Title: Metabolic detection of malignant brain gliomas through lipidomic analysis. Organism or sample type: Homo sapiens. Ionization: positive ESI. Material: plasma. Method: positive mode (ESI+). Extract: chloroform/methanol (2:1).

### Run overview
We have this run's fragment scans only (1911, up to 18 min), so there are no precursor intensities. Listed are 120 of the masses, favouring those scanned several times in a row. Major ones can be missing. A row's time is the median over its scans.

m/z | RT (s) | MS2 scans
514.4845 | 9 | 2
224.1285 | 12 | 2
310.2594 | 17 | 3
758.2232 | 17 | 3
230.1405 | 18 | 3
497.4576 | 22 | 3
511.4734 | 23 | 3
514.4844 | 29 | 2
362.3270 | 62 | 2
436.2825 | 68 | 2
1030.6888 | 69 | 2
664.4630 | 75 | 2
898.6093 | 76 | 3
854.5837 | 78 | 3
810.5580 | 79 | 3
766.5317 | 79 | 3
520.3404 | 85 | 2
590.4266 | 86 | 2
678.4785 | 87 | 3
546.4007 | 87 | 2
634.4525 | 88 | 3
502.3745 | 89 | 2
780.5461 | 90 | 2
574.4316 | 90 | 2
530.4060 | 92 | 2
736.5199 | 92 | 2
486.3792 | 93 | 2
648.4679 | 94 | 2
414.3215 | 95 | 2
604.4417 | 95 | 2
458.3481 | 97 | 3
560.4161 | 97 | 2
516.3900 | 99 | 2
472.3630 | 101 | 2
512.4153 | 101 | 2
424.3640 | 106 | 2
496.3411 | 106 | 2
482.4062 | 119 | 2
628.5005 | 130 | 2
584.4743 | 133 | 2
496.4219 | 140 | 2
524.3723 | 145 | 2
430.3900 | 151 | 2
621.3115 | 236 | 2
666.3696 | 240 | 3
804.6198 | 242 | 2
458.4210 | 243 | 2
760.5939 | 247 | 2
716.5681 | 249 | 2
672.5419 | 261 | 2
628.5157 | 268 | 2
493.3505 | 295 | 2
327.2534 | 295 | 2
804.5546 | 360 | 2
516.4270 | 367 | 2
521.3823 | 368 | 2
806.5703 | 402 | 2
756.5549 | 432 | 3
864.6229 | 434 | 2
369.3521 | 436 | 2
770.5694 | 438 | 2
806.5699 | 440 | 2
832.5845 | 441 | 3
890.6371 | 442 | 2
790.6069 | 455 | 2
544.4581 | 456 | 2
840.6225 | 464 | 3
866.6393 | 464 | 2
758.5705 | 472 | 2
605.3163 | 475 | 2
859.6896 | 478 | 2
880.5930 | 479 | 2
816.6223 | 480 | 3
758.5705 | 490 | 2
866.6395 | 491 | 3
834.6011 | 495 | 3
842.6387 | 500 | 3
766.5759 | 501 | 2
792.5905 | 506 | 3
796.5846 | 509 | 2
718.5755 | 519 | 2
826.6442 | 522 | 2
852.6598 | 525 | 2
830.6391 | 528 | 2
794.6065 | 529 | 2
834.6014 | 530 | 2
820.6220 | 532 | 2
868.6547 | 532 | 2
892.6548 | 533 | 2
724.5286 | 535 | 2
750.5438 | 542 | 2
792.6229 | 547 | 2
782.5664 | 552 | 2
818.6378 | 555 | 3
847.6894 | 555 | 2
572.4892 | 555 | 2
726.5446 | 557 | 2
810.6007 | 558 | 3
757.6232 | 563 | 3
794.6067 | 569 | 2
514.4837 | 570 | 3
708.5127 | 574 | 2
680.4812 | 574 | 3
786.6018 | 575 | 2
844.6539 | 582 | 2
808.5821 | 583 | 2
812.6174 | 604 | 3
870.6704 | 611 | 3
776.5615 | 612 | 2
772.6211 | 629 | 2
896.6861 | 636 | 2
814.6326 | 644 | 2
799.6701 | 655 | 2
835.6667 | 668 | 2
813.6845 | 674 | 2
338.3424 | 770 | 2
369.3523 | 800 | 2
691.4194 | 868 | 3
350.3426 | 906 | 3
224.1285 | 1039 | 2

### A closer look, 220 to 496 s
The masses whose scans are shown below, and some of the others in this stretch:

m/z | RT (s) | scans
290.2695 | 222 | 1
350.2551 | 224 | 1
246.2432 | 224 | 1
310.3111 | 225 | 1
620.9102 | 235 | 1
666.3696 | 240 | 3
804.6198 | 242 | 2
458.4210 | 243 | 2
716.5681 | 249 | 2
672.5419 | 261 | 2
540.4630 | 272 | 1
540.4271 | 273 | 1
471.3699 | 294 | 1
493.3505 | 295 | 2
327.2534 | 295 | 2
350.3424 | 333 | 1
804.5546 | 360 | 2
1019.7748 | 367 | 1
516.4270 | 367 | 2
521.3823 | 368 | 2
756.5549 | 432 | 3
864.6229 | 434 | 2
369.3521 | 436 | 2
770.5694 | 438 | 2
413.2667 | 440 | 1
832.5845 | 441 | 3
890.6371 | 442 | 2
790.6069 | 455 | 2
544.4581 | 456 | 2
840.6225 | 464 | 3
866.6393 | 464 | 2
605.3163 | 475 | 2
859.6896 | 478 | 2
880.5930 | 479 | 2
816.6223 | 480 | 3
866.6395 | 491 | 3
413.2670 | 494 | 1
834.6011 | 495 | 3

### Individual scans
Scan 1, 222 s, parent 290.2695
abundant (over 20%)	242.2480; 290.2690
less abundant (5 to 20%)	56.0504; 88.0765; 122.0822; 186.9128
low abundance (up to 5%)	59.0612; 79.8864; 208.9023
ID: The ion is C16H36NO3+.

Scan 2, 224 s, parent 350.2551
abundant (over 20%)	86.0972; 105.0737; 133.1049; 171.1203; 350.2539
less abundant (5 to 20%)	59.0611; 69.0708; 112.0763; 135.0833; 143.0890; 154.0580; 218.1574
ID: Fragments with one fitting formula: 112.0763 C6H10NO+, 86.0972 C5H12N+, 59.0611 C2H7N2+. Often a marker: 86.0972 (leucine or isoleucine immonium); isomers are possible.

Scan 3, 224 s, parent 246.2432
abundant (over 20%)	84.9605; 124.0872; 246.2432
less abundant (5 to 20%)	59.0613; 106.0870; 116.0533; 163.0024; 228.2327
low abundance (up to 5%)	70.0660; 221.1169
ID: C14H32NO2+; most likely C14H28O2 as [M+NH4]+. No structure assigned.

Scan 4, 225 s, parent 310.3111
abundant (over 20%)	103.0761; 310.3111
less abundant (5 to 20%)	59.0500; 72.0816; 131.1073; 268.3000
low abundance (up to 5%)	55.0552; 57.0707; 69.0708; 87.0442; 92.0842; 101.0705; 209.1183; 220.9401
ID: The ion is C20H40NO+. This scan alone may not settle the call.

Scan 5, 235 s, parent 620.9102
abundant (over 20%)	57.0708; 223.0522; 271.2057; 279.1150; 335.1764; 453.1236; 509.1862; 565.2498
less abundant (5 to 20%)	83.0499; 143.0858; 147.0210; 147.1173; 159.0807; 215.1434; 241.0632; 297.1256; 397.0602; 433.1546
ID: Fragments with one fitting formula: 147.1173 C11H15+, 143.0858 C11H11+, 83.0499 C5H7O+.

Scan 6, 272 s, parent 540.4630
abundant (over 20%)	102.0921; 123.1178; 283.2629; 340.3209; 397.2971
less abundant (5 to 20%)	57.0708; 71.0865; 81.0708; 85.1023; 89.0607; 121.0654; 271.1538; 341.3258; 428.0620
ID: The ion is C32H62NO5+.

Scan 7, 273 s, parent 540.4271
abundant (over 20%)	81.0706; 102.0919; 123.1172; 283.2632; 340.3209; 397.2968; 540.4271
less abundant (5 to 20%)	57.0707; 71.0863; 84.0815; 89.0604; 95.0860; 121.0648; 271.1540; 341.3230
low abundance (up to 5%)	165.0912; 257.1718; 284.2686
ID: C31H58NO6+; most likely C31H57NO6 as [M+H]+. No structure assigned. Confidence 0.93. Likely class: Fatty Acyls.
Chance of each structure for C31H57NO6 [M+H]+:
CCCCCCCCCCCCCCCC(=O)OCCN1C(C)(C)CC(OC(=O)CCC(=O)O)CC1(C)C (in silico): 0.23
not listed: 0.77
Fragment ions:
m/z 540.4271 precursor
m/z 397.2968 C23H41O5+ loss of C8H17NO
m/z 165.0912 C10H13O2+
m/z 123.1172 C9H15+
m/z 121.0648 C8H9O+
m/z 102.0919 C5H12NO+
m/z 95.0860 C7H11+
m/z 84.0815 C5H10N+
m/z 81.0706 C6H9+
m/z 71.0863 C5H11+
m/z 57.0707 C4H9+

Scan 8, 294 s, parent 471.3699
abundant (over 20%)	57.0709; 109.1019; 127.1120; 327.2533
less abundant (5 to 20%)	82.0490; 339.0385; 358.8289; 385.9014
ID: Best ion formula, uncertain: C27H51O6+.
Fragment ions:
m/z 127.1120 C8H15O+
m/z 109.1019 C8H13+
m/z 57.0709 C4H9+

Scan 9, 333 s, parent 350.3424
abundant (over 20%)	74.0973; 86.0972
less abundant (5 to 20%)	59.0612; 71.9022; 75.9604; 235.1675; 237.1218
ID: Best ion formula, uncertain: C23H44NO+. Confidence 0.77.
Fragment ions:
m/z 86.0972 C5H12N+
m/z 74.0973 C4H12N+

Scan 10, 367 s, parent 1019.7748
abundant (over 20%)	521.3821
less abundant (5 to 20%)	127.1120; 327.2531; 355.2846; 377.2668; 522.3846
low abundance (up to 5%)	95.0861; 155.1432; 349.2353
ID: The ion is C58H108NaO12+. Some main peaks are unassigned, so the spectrum may be mixed.

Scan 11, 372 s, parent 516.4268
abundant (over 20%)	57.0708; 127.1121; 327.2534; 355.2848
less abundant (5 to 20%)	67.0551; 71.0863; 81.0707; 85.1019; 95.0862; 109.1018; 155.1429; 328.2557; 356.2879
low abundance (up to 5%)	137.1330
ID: The ion is C29H58NO6+.

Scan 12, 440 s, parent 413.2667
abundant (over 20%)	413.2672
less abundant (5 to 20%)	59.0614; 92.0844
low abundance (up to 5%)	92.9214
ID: The ion is C24H38NaO4+. This scan alone may not settle the call.

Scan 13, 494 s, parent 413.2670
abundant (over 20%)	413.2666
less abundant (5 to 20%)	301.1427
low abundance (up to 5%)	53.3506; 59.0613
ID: [M+Na]+ of C24H38O4; a weak lead is Dioctyl Phthalate, CCCCCCCCOC(=O)c1ccccc1C(=O)OCCCCCCCC or something close to it. This scan alone may not settle the call. Confidence 0.52.
Fragment ions:
m/z 413.2666 precursor
m/z 301.1427 C16H22NaO4+ loss of C8H16

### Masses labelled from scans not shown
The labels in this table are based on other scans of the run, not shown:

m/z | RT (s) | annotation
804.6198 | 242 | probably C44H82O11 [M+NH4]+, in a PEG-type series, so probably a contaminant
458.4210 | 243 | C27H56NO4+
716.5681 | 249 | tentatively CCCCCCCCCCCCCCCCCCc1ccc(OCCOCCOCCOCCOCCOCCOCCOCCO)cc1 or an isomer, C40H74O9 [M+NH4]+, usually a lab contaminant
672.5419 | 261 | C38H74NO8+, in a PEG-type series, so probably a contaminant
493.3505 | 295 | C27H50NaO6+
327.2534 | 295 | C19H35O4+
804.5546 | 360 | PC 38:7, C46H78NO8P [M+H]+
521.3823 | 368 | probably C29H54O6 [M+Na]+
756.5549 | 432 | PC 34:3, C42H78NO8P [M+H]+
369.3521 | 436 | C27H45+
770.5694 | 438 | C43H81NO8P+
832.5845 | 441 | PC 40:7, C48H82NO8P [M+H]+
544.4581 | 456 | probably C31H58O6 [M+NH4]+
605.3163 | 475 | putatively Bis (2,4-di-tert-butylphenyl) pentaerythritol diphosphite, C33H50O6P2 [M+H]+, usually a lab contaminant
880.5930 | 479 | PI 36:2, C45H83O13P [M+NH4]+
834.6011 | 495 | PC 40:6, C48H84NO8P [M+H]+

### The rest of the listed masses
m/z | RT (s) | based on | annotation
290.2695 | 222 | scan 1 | probably C16H36NO3+
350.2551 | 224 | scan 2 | unassigned
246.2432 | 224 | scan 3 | probably C14H28O2 [M+NH4]+
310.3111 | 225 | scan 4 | probably C20H40NO+
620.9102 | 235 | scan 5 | unassigned
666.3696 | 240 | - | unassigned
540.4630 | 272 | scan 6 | probably C32H62NO5+, in a PEG-type series, so probably a contaminant
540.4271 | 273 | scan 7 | probably C31H57NO6 [M+H]+
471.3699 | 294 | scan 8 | tentatively C27H51O6+
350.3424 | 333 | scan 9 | tentatively C23H44NO+
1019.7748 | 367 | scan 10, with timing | probably [2M+Na]+ of the molecule that gives 521.3823 (C29H54O6)
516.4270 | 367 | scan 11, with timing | probably [M+NH4]+ of the molecule that gives 521.3823 (C29H54O6)
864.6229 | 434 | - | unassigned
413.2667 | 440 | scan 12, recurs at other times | probably C24H38NaO4+ (perhaps background, or a peak's tail)
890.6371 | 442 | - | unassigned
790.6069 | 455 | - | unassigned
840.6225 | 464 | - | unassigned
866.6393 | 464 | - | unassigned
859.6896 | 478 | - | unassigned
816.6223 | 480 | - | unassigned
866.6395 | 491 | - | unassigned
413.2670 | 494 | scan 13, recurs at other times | tentatively Dioctyl Phthalate or an isomer, C24H38O4 [M+Na]+, usually a lab contaminant (perhaps background, or a peak's tail)

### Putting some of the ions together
- At 368 s, 3 masses probably come from one molecule, C29H54O6: 521.3823 [M+Na]+, 516.4270 [M+NH4]+ and 1019.7748 [2M+Na]+.